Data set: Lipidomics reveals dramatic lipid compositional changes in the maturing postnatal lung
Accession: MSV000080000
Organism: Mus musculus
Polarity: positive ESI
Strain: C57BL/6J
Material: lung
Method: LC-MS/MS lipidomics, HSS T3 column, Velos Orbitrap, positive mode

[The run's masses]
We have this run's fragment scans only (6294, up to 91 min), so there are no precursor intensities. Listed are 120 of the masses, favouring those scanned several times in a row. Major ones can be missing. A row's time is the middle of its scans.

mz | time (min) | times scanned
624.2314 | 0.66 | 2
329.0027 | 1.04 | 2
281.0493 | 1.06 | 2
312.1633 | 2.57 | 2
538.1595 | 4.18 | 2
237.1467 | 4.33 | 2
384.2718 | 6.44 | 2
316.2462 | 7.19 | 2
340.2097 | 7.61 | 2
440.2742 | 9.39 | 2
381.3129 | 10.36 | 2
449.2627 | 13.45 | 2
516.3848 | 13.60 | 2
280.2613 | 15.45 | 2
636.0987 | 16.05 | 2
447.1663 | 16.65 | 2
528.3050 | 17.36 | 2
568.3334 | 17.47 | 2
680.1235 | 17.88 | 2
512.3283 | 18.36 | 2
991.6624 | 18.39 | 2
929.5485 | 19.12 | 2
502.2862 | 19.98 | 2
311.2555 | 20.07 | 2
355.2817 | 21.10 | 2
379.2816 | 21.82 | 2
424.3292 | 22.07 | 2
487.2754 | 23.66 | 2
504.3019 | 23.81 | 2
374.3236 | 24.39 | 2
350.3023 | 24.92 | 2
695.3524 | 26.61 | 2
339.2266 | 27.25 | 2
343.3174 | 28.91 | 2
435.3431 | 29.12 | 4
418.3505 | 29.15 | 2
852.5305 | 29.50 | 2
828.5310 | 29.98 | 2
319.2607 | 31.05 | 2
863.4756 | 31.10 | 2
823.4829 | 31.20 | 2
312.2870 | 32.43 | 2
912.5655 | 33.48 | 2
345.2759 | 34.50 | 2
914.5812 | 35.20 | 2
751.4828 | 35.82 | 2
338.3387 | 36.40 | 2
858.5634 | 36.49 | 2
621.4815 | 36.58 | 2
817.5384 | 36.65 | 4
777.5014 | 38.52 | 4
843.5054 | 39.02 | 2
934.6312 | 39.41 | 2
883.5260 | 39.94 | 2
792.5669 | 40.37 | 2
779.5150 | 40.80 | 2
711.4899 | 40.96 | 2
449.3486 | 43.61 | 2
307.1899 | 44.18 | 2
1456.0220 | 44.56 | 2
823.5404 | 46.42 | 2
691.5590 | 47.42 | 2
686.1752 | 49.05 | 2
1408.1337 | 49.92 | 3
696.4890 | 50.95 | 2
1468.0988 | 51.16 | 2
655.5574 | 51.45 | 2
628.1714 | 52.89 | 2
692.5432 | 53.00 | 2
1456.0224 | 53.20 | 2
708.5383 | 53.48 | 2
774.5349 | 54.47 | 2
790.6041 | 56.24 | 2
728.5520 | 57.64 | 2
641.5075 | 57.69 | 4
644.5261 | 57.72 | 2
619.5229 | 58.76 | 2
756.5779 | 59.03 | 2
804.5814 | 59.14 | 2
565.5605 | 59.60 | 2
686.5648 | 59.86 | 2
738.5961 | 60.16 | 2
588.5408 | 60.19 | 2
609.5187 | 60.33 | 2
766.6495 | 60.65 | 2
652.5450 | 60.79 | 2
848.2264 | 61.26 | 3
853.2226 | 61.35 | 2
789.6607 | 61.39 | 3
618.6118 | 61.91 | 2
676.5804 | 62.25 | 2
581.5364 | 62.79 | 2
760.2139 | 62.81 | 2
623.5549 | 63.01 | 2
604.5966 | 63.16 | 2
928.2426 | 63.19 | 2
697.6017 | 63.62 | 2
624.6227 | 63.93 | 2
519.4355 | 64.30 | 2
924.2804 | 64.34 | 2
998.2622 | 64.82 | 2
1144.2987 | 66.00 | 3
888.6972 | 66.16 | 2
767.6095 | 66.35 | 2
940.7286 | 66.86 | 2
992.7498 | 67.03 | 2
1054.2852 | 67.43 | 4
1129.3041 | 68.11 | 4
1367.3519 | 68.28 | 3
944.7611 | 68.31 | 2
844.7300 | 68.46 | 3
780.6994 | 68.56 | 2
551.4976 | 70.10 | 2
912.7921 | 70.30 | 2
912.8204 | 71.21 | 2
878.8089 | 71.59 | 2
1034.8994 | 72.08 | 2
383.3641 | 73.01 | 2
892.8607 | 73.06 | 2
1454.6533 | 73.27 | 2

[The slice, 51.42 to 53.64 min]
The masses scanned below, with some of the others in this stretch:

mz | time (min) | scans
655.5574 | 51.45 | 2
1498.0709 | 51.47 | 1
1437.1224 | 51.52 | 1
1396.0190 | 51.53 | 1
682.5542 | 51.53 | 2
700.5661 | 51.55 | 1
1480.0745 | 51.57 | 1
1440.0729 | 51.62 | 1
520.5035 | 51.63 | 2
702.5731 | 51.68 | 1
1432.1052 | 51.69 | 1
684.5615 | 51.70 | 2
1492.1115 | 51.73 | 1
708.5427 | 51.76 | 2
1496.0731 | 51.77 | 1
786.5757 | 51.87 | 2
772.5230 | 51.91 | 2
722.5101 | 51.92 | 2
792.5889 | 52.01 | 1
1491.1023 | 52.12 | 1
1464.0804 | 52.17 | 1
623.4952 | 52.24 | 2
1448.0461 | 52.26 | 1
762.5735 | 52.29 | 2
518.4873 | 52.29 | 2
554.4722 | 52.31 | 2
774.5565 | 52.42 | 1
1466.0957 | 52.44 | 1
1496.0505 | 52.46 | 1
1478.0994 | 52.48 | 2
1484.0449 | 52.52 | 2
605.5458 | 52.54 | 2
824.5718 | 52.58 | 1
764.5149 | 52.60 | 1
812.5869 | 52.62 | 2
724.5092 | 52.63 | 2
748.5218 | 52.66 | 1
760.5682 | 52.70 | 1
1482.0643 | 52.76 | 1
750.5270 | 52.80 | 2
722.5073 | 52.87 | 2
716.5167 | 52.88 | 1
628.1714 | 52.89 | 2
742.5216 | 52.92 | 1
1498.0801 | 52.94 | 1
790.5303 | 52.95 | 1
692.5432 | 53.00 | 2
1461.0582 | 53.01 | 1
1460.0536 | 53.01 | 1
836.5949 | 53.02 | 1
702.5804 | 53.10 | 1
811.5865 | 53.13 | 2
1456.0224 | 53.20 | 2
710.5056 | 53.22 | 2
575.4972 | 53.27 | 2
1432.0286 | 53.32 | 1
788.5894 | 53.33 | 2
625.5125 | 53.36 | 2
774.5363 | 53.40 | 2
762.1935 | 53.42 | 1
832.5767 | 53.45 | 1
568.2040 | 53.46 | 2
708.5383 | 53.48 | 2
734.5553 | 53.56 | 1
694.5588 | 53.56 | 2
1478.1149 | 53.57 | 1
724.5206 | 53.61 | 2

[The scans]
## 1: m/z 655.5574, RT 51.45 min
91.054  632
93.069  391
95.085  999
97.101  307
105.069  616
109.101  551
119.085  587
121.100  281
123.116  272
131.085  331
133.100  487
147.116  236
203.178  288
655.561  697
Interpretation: Likely formula C43H76O5 ([M+H-H2O]+, ion C43H75O4+). Confidence 0.97. Class: Glycerolipids.
Annotated peaks:
m/z 91.054 C7H7+
m/z 93.069 C7H9+
m/z 95.085 C7H11+
m/z 97.101 C7H13+
m/z 105.069 C8H9+
m/z 109.101 C8H13+
m/z 119.085 C9H11+
m/z 121.100 C9H13+
m/z 123.116 C9H15+
m/z 131.085 C10H11+
m/z 133.100 C10H13+
m/z 147.116 C11H15+
m/z 203.178 C15H23+
m/z 655.561 precursor

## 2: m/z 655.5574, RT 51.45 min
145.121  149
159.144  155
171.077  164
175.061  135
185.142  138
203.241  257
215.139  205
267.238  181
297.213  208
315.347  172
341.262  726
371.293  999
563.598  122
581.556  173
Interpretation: The ion is C43H75O4+. A better scan would help confirm this. Some main peaks are unassigned, so the spectrum may be mixed.

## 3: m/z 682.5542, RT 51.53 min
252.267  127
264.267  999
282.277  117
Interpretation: A weak lead: HexCer 34:1;O2, C40H77NO8, [M+H-H2O]+. Confidence 0.59.
Annotated peaks:
m/z 252.267 C17H34N+
m/z 264.267 C18H34N+
m/z 282.277 C18H36NO+

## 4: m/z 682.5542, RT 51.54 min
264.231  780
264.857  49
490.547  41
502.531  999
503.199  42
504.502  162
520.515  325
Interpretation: Probably HexCer 34:1;O2, C40H77NO8, as [M+H-H2O]+. A better scan would help confirm this. Confidence 0.75.
Annotated peaks:
m/z 264.231 C17H30NO+
m/z 502.531 C35H68N+ (C5H8O7 lost)

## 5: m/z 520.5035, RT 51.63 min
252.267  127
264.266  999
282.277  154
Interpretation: Lipid: Cer 18:1;O2/16:0 (C34H67NO3, [M+H-H2O]+).
Annotated peaks:
m/z 252.267 C17H34N+
m/z 264.266 C18H34N+
m/z 282.277 C18H36NO+

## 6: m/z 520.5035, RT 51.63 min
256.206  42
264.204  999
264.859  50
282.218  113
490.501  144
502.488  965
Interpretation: The ion is C34H66NO2+. A better scan would help confirm this. Some main peaks are unassigned, so the spectrum may be mixed.

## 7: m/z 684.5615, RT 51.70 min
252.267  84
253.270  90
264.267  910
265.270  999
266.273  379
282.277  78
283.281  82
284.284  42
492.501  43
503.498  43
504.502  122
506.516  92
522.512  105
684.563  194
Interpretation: Mass differences fit C6H10O5 to 522.512, C6H12O6 to 504.502.

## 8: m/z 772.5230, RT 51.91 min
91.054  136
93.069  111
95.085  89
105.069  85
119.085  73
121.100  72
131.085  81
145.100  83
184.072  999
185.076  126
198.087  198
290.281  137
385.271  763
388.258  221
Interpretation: The ion is C45H75NO7P+. Confidence 0.99. Class: Glycerophospholipids.
Annotated peaks:
m/z 91.054 C7H7+
m/z 93.069 C7H9+
m/z 95.085 C7H11+
m/z 105.069 C8H9+
m/z 119.085 C9H11+
m/z 121.100 C9H13+
m/z 131.085 C10H11+
m/z 145.100 C11H13+
m/z 184.072 C5H15NO4P+
m/z 198.087 C6H17NO4P+
m/z 290.281 C20H36N+
m/z 385.271 C25H37O3+
m/z 388.258 C20H39NO4P+

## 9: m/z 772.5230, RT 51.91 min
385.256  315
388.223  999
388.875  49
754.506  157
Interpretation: The ion is C45H75NO7P+. A better scan would help confirm this. Confidence 0.96.
Annotated peaks:
m/z 388.223 C19H35NO5P+

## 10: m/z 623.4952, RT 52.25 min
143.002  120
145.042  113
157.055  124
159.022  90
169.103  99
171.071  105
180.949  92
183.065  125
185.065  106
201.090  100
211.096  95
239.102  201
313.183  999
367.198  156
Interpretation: The ion is C41H67O4+. A better scan would help confirm this. Some main peaks are unassigned, so the spectrum may be mixed.

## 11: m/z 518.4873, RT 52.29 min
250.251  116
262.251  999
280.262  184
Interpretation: The ion is C34H64NO2+. Confidence 1.00. Class: Sphingolipids.
Annotated peaks:
m/z 250.251 C17H32N+
m/z 262.251 C18H32N+
m/z 280.262 C18H34NO+

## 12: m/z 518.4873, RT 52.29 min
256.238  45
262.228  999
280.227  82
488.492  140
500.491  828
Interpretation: Likely formula C34H65NO3 ([M+H-H2O]+, ion C34H64NO2+). A better scan would help confirm this. Confidence 0.92.
Annotated peaks:
m/z 262.228 C18H30O+•

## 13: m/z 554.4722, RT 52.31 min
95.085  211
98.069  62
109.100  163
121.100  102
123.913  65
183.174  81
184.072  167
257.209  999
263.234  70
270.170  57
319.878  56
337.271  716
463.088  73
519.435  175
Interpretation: Lipid: DG 12:0_18:2 (C33H60O5, [M+NH4]+).
Annotated peaks:
m/z 95.085 C7H11+
m/z 109.100 C8H13+
m/z 121.100 C9H13+
m/z 183.174 C12H23O+
m/z 257.209 C15H29O3+
m/z 263.234 C18H31O+
m/z 337.271 C21H37O3+
m/z 519.435 C33H59O4+ (H2O + NH3 lost)

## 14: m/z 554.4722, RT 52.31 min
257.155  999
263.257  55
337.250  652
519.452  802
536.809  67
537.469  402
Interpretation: The ion is C33H64NO5+. A better scan would help confirm this. Some main peaks are unassigned, so the spectrum may be mixed.

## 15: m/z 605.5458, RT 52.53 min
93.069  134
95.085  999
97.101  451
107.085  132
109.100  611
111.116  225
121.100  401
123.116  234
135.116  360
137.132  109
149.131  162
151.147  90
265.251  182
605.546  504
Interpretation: The ion is C39H73O4+. Confidence 1.00. Class: Glycerolipids.
Annotated peaks:
m/z 93.069 C7H9+
m/z 95.085 C7H11+
m/z 97.101 C7H13+
m/z 107.085 C8H11+
m/z 109.100 C8H13+
m/z 111.116 C8H15+
m/z 121.100 C9H13+
m/z 123.116 C9H15+
m/z 135.116 C10H15+
m/z 137.132 C10H17+
m/z 149.131 C11H17+
m/z 151.147 C11H19+
m/z 265.251 C18H33O+
m/z 605.546 precursor

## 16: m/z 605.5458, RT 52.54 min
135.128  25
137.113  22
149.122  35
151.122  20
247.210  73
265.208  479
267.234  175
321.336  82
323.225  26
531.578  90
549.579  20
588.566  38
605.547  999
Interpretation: The ion is C39H73O4+. A better scan would help confirm this.

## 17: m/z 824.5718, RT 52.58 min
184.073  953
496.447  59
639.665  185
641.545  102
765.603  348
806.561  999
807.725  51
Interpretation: Likely formula C46H82NO9P ([M+H]+, ion C46H83NO9P+).

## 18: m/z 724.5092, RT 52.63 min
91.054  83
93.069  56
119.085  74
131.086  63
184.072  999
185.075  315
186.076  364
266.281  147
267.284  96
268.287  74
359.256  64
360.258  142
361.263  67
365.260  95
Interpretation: By mass alone: 119.085 C9H11+, 93.069 C7H9+, 91.054 C7H7+.

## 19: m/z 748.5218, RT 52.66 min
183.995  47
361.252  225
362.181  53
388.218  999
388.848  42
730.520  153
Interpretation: Likely formula C43H74NO7P ([M+H]+, ion C43H75NO7P+). Confidence 0.80. Class: Glycerophospholipids. A better scan would help confirm this.
Annotated peaks:
m/z 361.252 C26H33O+

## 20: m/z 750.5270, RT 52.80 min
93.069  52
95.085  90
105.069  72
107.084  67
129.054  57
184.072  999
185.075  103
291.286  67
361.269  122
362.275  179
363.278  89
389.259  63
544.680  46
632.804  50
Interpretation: By mass alone: 129.054 C6H9O3+, 107.084 C8H11+, 105.069 C8H9+, 95.085 C7H11+, 93.069 C7H9+.

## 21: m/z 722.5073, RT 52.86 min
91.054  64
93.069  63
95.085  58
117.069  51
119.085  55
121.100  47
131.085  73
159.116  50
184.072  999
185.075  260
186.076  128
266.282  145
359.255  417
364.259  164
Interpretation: The ion is C41H73NO7P+. Confidence 1.00. Class: Glycerophospholipids.
Annotated peaks:
m/z 91.054 C7H7+
m/z 93.069 C7H9+
m/z 95.085 C7H11+
m/z 117.069 C9H9+
m/z 119.085 C9H11+
m/z 121.100 C9H13+
m/z 131.085 C10H11+
m/z 159.116 C12H15+
m/z 184.072 C5H15NO4P+
m/z 266.282 C18H36N+
m/z 359.255 C23H35O3+
m/z 364.259 C18H39NO4P+

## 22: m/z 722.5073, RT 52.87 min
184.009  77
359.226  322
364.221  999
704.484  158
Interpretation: The ion is C41H73NO7P+. A better scan would help confirm this.

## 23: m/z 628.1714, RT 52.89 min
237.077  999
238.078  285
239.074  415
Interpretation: Formula candidates: C29H30N3O13+, score 0.22.

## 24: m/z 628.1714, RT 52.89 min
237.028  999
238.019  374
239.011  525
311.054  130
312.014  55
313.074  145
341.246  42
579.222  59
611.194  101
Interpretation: Formula candidates: C29H30N3O13+, score 0.11.

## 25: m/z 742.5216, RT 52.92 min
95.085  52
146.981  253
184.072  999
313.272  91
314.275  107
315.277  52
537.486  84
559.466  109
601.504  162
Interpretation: Ion formula probably C41H75NO8P+. The selected precursor is its M+2 isotope peak. Confidence 0.80.

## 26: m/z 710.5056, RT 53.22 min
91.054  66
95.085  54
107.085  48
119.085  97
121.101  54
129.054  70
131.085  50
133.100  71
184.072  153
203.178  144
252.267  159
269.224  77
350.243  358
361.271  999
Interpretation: The ion is C40H73NO7P+. Confidence 1.00.
Annotated peaks:
m/z 91.054 C7H7+
m/z 95.085 C7H11+
m/z 107.085 C8H11+
m/z 119.085 C9H11+
m/z 121.101 C9H13+
m/z 129.054 C6H9O3+
m/z 131.085 C10H11+
m/z 133.100 C10H13+
m/z 184.072 C5H15NO4P+
m/z 203.178 C15H23+
m/z 252.267 C17H34N+
m/z 269.224 C20H29+
m/z 350.243 C17H37NO4P+
m/z 361.271 C23H37O3+

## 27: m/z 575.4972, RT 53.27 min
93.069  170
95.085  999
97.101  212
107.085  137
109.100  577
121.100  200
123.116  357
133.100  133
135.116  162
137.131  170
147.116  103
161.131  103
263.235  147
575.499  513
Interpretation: Ion formula probably C37H67O4+. Confidence 0.56.
Annotated peaks:
m/z 93.069 C7H9+
m/z 95.085 C7H11+
m/z 97.101 C7H13+
m/z 107.085 C8H11+
m/z 109.100 C8H13+
m/z 121.100 C9H13+
m/z 123.116 C9H15+
m/z 133.100 C10H13+
m/z 135.116 C10H15+
m/z 137.131 C10H17+
m/z 147.116 C11H15+
m/z 161.131 C12H17+
m/z 263.235 C18H31O+
m/z 575.499 precursor

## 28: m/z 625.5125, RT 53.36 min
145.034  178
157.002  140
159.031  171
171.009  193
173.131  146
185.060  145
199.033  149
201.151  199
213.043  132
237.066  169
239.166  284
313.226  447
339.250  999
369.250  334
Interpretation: The ion is C41H69O4+. A better scan would help confirm this.

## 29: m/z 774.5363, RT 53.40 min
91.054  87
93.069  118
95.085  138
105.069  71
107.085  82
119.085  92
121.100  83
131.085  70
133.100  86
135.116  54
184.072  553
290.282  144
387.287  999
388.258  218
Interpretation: The ion is C45H77NO7P+. Confidence 1.00.
Annotated peaks:
m/z 91.054 C7H7+
m/z 93.069 C7H9+
m/z 95.085 C7H11+
m/z 105.069 C8H9+
m/z 107.085 C8H11+
m/z 119.085 C9H11+
m/z 121.100 C9H13+
m/z 131.085 C10H11+
m/z 133.100 C10H13+
m/z 135.116 C10H15+
m/z 184.072 C5H15NO4P+
m/z 290.282 C20H36N+
m/z 387.287 C25H39O3+
m/z 388.258 C20H39NO4P+

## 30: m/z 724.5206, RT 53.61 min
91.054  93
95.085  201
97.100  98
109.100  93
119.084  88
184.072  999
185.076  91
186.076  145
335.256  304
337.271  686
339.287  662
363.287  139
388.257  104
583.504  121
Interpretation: The ion is C41H75NO7P+. Confidence 0.94. Class: Glycerophospholipids. A better scan would help confirm this.
Annotated peaks:
m/z 91.054 C7H7+
m/z 95.085 C7H11+
m/z 97.100 C7H13+
m/z 109.100 C8H13+
m/z 119.084 C9H11+
m/z 184.072 C5H15NO4P+
m/z 335.256 C21H35O3+
m/z 337.271 C21H37O3+
m/z 339.287 C21H39O3+
m/z 363.287 C23H39O3+
m/z 388.257 C20H39NO4P+
m/z 583.504 C39H67O3+ (C2H8NO4P lost)

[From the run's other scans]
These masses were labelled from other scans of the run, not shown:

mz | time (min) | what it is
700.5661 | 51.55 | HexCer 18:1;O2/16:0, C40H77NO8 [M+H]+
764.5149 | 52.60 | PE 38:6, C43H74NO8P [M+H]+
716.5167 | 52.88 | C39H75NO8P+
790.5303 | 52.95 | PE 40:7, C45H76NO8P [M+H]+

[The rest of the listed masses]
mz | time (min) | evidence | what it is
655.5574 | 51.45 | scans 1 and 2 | probably C43H76O5 [M+H-H2O]+
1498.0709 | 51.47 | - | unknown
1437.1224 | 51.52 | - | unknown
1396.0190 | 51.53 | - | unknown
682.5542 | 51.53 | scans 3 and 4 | likely HexCer 34:1;O2, C40H77NO8 [M+H-H2O]+
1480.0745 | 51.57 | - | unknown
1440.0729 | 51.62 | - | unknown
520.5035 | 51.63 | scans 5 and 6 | Cer 18:1;O2/16:0, C34H67NO3 [M+H-H2O]+
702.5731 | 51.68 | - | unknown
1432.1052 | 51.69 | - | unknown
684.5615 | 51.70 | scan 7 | unknown
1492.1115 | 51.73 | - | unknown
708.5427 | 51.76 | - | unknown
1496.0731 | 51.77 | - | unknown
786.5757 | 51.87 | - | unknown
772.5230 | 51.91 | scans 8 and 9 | C45H75NO7P+
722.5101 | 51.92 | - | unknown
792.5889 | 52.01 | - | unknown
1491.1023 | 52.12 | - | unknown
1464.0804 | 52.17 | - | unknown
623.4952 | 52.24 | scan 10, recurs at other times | probably C41H67O4+ (the spectrum may be mixed) (perhaps background, or a peak's tail)
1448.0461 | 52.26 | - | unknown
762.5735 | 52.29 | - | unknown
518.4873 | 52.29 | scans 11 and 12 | probably C34H65NO3 [M+H-H2O]+
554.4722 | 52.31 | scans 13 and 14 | DG 12:0_18:2, C33H60O5 [M+NH4]+
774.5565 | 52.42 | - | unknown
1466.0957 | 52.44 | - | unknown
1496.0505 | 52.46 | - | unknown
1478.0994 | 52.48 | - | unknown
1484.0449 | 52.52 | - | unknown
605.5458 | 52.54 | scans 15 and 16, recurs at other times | C39H73O4+ (perhaps background, or a peak's tail)
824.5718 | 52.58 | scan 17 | probably C46H82NO9P [M+H]+
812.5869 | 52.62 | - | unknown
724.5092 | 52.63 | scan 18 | unknown
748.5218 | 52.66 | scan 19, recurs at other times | probably C43H74NO7P [M+H]+ (perhaps background, or a peak's tail)
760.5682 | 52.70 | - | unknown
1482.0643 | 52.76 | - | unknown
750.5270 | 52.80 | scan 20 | unknown
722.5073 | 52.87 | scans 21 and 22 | C41H73NO7P+
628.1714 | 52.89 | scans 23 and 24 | unknown
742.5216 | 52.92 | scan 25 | perhaps an isotope peak of C41H75NO8P+
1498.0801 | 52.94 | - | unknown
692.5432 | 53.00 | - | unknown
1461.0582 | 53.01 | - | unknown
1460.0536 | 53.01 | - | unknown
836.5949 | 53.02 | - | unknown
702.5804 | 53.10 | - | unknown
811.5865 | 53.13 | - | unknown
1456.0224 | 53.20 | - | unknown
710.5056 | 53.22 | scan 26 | C40H73NO7P+
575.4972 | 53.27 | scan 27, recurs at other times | tentatively C37H67O4+ (perhaps background, or a peak's tail)
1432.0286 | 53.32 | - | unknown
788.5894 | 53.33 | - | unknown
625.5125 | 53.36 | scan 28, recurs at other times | probably C41H69O4+ (perhaps background, or a peak's tail)
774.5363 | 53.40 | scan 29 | C45H77NO7P+
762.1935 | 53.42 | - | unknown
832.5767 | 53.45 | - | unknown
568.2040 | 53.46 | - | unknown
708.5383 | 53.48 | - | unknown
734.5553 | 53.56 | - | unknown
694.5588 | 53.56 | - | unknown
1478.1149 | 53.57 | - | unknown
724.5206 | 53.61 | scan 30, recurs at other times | probably C41H75NO7P+ (perhaps background, or a peak's tail)